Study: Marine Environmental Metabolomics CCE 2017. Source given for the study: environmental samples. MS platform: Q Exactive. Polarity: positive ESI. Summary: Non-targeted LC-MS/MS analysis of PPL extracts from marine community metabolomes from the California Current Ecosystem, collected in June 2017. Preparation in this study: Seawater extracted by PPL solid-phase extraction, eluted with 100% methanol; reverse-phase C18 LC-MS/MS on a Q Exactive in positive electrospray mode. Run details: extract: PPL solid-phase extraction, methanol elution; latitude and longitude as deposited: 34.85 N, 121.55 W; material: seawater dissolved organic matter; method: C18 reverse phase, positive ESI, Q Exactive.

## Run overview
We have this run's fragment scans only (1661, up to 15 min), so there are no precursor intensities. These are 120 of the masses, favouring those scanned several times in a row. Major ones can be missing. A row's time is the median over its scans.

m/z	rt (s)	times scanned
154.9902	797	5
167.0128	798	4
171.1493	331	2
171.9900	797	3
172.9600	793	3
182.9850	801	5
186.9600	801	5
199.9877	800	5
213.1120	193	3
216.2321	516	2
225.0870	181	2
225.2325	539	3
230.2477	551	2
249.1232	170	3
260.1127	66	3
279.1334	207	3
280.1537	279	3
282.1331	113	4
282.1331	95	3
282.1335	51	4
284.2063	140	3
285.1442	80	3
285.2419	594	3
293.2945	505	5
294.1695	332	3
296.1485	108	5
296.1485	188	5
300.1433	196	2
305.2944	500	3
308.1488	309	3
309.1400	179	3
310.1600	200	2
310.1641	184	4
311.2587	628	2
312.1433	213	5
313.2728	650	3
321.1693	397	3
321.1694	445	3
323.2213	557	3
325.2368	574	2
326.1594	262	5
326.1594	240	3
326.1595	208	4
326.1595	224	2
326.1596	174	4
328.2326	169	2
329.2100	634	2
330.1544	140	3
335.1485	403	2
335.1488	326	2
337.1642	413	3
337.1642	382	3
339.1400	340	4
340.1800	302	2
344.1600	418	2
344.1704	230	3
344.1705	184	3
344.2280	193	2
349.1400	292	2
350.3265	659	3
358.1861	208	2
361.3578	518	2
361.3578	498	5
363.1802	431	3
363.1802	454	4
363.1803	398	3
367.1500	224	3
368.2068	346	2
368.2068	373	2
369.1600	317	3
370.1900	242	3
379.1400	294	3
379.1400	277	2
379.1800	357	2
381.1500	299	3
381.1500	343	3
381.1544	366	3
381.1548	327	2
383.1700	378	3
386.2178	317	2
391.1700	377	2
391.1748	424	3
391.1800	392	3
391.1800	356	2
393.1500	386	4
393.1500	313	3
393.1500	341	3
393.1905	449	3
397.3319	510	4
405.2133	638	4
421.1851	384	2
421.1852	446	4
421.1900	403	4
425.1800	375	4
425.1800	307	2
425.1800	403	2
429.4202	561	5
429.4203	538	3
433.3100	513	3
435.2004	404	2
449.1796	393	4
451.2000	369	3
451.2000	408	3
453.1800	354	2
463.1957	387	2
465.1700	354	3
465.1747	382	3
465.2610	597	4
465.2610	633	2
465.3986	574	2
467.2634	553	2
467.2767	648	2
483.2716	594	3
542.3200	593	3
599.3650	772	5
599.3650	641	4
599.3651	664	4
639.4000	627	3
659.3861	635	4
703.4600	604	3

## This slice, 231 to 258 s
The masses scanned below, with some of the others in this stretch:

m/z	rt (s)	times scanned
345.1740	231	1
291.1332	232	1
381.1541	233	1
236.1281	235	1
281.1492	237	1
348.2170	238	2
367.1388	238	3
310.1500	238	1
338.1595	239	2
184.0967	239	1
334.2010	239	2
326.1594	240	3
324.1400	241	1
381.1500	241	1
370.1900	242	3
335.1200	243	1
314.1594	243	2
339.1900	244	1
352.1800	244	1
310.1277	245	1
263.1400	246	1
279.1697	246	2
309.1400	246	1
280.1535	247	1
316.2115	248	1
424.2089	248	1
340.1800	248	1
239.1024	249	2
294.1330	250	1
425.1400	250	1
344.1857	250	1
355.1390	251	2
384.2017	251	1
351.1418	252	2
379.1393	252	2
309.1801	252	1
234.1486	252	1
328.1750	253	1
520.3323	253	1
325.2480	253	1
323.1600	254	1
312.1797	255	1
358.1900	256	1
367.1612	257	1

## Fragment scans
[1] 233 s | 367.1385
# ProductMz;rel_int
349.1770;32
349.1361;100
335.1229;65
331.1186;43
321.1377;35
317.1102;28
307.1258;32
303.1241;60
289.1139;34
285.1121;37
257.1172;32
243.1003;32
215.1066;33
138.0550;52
Fragment formulas: 331.1186 C18H19O6+, 285.1121 C17H17O4+, 257.1172 C16H17O3+, 215.1066 C14H15O2+. Ion C18H23O8+, likely [M+H]+ of C18H22O8; structure open.

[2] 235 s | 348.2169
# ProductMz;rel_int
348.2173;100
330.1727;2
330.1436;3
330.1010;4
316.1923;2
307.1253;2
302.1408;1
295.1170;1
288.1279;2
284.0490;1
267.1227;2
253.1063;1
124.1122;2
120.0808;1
Fragment formulas: 124.1122 C8H14N+, 120.0808 C8H10N+. Ion C20H30NO4+, likely [M+H]+ of C20H29NO4; structure open.

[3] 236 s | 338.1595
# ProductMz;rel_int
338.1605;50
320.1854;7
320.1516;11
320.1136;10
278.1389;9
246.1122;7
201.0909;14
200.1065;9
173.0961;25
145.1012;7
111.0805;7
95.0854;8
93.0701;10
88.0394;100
Assigned ions: 173.0961 C12H13O+, 88.0394 C3H6NO2+. Ion formula C17H24NO6+; adduct and structure open. (p = 0.99)

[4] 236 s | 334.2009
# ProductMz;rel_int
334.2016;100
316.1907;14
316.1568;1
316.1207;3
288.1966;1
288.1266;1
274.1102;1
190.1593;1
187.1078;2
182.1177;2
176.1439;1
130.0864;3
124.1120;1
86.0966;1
Fragment formulas: 316.1907 C19H26NO3+, 190.1593 C13H20N+, 182.1177 C10H16NO2+, 176.1439 C12H18N+, 130.0864 C6H12NO2+, 124.1120 C8H14N+. Ion C19H28NO4+, likely [M+H]+ of C19H27NO4; structure open. (p = 0.86)

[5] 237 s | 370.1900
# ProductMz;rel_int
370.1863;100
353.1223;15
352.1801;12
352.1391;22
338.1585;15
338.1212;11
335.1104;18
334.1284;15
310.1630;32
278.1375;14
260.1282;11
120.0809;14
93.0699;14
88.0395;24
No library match. Formula: undetermined. Precursor loses H2O to 352.1801. Low-mass fragments fit 120.0809 C8H10N+, 93.0699 C7H9+, 88.0395 C3H6NO2+.

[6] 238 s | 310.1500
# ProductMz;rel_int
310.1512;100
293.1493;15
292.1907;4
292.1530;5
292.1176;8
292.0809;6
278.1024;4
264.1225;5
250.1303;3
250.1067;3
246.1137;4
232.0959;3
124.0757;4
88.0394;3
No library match. Formula: undetermined. Low-mass fragments fit 88.0394 C3H6NO2+.

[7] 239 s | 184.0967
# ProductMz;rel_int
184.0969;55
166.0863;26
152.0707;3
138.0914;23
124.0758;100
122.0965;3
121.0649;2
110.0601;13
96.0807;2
Fragments: 166.0863 C9H12NO2+, 138.0914 C8H12NO+, 124.0758 C7H10NO+, 110.0601 C6H8NO+. Ion formula C9H14NO3+; adduct and structure open. (p = 1.00)

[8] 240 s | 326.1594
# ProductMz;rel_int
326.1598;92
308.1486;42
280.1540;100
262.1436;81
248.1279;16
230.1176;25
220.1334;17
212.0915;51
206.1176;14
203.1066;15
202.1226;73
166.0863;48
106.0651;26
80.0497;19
Peaks explained: 308.1486 C16H22NO5+, 280.1540 C15H22NO4+, 262.1436 C15H20NO3+, 212.0915 C10H14NO4+, 202.1226 C13H16NO+, 166.0863 C9H12NO2+. Ion C16H24NO6+, likely [M+H]+ of C16H23NO6; structure open. (p = 0.91) Likely class: Carboxylic acids and derivatives.

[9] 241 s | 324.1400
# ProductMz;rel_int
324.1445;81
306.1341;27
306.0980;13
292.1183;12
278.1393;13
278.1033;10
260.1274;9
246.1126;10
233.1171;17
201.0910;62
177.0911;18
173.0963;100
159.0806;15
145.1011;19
Probably not a sample metabolite as such: calcium adduct ion, CaC16H27NOCl+. (p = 0.54)

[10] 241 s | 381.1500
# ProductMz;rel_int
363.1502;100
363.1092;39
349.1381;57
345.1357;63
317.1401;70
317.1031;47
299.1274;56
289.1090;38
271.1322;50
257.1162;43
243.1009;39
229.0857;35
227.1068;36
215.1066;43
Probably not a sample metabolite as such: calcium adduct ion, CaC14H31NO6S+. (p = 0.53)

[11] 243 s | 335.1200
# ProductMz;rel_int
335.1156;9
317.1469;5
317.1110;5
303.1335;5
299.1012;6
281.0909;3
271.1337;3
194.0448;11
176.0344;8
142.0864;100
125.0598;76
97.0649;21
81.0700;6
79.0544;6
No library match. Candidate ion formulas, none certain: C11H19N4O8+, score 0.49. Low-mass fragments fit 142.0864 C7H12NO2+, 125.0598 C7H9O2+, 97.0649 C6H9O+, 81.0700 C6H9+, 79.0544 C6H7+.

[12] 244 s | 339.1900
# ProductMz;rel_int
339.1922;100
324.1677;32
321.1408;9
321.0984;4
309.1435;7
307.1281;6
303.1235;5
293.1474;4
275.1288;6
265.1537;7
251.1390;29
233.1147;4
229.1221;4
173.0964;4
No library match. Formula: undetermined. Precursor loses C2H6O to 293.1474.

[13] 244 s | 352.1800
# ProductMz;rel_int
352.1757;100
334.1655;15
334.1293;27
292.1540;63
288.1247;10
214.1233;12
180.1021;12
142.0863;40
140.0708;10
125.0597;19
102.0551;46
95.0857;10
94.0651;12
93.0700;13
Probably not a sample metabolite as such: calcium adduct ion, CaC17H30NO4+. (p = 0.62)

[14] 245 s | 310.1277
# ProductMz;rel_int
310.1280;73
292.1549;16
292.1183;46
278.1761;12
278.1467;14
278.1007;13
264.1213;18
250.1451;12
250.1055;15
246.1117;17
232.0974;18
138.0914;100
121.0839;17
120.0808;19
Ion formula C15H20NO6+; adduct and structure open. (p = 1.00)

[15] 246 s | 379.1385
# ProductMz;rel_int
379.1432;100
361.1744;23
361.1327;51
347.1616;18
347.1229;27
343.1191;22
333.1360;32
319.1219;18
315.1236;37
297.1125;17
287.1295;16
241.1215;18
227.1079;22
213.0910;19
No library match. Formula: undetermined. Precursor loses CH2O2 + H2O to 315.1236.

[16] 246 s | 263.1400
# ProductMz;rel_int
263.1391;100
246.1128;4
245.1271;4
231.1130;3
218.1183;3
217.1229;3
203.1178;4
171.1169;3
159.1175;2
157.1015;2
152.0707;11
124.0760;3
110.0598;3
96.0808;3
Tentative composition C14H19N2O3+. A better scan would help confirm this. (p = 0.68)

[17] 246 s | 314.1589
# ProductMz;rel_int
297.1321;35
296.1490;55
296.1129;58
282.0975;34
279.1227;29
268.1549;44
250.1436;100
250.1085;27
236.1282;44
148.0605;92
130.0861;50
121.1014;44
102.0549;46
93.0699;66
Fragment formulas: 250.1436 C14H20NO3+, 148.0605 C5H10NO4+. Tentative composition C15H24NO6+. (p = 0.68)

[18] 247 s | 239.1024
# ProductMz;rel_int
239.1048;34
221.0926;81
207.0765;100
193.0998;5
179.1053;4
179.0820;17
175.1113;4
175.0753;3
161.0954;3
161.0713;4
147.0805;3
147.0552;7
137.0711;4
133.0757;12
Fragments: 221.0926 C11H13N2O3+, 207.0765 C10H11N2O3+. Ion C11H15N2O4+, likely [M+H]+ of C11H14N2O4; structure open. (p = 0.96).
Ranked candidates for C11H14N2O4 [M+H]+: 3-[5-(3-methoxy-3-oxopropyl)pyrazin-2-yl]propanoic acid, COC(=O)CCc1cnc(CCC(=O)O)cn1, p=0.17 | not listed, p=0.83

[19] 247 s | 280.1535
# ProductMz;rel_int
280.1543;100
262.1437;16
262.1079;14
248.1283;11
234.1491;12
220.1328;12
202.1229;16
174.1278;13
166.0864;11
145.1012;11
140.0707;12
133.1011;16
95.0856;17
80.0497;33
Fragment formulas: 262.1437 C15H20NO3+, 95.0856 C7H11+, 80.0497 C5H6N+. Ion formula C15H22NO4+; adduct and structure open. (p = 0.98)

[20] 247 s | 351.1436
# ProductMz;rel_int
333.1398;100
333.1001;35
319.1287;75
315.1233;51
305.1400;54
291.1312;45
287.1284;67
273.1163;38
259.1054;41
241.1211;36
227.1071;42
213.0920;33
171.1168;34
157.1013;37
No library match. Formula: undetermined. Precursor loses 2 H2O to 315.1233, CH2O2 + H2O to 287.1284. Low-mass fragments fit 171.1168 C13H15+.

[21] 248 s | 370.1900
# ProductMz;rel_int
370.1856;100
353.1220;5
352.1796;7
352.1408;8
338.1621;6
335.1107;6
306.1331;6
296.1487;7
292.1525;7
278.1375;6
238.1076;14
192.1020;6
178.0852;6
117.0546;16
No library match. Formula: undetermined. Precursor loses H2O to 352.1796. Low-mass fragments fit 117.0546 C5H9O3+.

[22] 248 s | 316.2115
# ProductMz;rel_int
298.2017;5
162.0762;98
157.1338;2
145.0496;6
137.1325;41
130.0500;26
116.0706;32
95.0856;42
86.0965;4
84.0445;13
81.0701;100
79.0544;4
Peaks explained: 162.0762 C6H12NO4+, 81.0701 C6H9+. Ion C16H30NO5+, likely [M+H]+ of C16H29NO5; structure open. (p = 0.89)

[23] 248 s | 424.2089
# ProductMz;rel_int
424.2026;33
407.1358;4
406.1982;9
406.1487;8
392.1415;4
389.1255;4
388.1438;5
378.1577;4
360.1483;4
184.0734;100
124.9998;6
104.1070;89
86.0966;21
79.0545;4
Peaks explained: 184.0734 C5H15NO4P+, 104.1070 C5H14NO+. Ion C18H35NO8P+, likely [M+H]+ of C18H34NO8P; structure open. (p = 0.88) Likely class: Glycerophospholipids.

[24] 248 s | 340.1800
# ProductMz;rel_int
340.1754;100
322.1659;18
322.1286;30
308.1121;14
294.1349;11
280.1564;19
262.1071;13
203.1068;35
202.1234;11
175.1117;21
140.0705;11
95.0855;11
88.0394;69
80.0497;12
Probably not a sample metabolite as such: calcium adduct ion, CaC16H30NO4+. (p = 0.57)

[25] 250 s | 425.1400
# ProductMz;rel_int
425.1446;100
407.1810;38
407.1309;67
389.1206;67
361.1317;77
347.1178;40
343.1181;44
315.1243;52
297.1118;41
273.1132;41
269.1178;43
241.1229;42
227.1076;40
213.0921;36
Probably not a sample metabolite as such: calcium adduct ion, CaC15H31NO8S+. (p = 0.70)

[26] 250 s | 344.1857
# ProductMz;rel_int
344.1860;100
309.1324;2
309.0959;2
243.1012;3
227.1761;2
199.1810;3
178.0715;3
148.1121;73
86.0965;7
Fragment formulas: 148.1121 C10H14N+, 86.0965 C5H12N+. Tentative composition C20H26NO4+. (p = 0.83)

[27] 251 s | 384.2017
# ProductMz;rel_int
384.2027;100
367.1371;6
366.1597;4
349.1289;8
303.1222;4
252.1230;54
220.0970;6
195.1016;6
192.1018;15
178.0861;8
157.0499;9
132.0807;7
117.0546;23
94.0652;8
Assigned ions: 252.1230 C13H18NO4+, 192.1018 C11H14NO2+, 117.0546 C5H9O3+. Formula C19H29NO7 ([M+H]+), rings plus double bonds: 6. No structure assigned.

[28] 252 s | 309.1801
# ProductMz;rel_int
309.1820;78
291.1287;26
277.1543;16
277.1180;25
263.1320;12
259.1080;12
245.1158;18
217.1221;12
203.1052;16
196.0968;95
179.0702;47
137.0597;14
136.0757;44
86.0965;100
Assigned ions: 196.0968 C10H14NO3+, 179.0702 C10H11O3+, 86.0965 C5H12N+. Ion C16H25N2O4+, likely [M+H]+ of C16H24N2O4; structure open. (p = 0.98).
Ranked candidates for C16H24N2O4 [M+H]+: COC(=O)C(Cc1ccc(O)cc1)NC(=O)C(N)CC(C)C, p=0.18 | not listed, p=0.82

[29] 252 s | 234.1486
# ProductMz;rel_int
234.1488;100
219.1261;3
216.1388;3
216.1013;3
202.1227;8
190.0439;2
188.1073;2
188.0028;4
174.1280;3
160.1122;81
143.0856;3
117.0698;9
Fragment formulas: 202.1227 C13H16NO+, 160.1122 C11H14N+, 143.0856 C11H11+, 117.0698 C9H9+. Ion formula C14H20NO2+; adduct and structure open. (p = 1.00)

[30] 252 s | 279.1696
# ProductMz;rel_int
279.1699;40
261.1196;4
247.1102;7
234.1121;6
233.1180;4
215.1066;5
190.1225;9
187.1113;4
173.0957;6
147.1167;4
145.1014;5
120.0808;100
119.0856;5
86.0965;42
Ion C15H23N2O3+, likely [M+H]+ of C15H22N2O3; structure open. (p = 0.92) Likely class: Carboxylic acids and derivatives.

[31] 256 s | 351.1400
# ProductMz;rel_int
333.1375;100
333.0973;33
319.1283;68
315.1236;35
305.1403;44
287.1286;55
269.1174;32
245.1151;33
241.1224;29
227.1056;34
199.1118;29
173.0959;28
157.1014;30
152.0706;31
Probably not a sample metabolite as such: calcium adduct ion, CaC18H28O2Cl+. (p = 0.57)

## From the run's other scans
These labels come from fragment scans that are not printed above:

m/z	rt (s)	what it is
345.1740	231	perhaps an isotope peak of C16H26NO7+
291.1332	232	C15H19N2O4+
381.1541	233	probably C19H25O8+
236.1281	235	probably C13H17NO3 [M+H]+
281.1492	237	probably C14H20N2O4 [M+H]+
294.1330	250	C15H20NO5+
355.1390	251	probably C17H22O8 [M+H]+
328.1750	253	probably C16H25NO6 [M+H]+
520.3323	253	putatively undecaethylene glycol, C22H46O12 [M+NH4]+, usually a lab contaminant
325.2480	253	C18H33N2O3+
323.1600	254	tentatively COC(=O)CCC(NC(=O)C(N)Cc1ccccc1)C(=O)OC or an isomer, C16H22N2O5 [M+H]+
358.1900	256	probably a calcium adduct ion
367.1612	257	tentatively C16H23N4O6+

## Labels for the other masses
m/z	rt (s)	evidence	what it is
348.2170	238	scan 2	probably C20H29NO4 [M+H]+
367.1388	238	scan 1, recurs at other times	probably C18H22O8 [M+H]+ (perhaps background, or a peak's tail)
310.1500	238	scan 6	unknown
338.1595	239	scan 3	C17H24NO6+
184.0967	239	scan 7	C9H14NO3+
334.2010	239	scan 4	probably C19H27NO4 [M+H]+
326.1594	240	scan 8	probably C16H23NO6 [M+H]+
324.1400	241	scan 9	probably a calcium adduct ion
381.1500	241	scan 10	probably a calcium adduct ion
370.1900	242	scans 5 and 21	unknown
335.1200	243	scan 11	unknown
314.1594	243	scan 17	tentatively C15H24NO6+
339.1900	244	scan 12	unknown
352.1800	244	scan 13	probably a calcium adduct ion
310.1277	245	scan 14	C15H20NO6+
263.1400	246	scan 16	tentatively C14H19N2O3+
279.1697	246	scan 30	probably C15H22N2O3 [M+H]+
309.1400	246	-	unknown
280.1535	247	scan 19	C15H22NO4+
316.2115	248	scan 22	probably C16H29NO5 [M+H]+
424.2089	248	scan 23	probably C18H34NO8P [M+H]+
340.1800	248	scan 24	probably a calcium adduct ion
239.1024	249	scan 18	probably C11H14N2O4 [M+H]+
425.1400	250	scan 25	probably a calcium adduct ion
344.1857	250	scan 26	tentatively C20H26NO4+
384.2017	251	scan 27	probably C19H29NO7 [M+H]+
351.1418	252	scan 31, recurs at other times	probably a calcium adduct ion (perhaps background, or a peak's tail)
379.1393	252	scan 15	unknown
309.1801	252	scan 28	probably C16H24N2O4 [M+H]+
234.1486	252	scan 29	C14H20NO2+
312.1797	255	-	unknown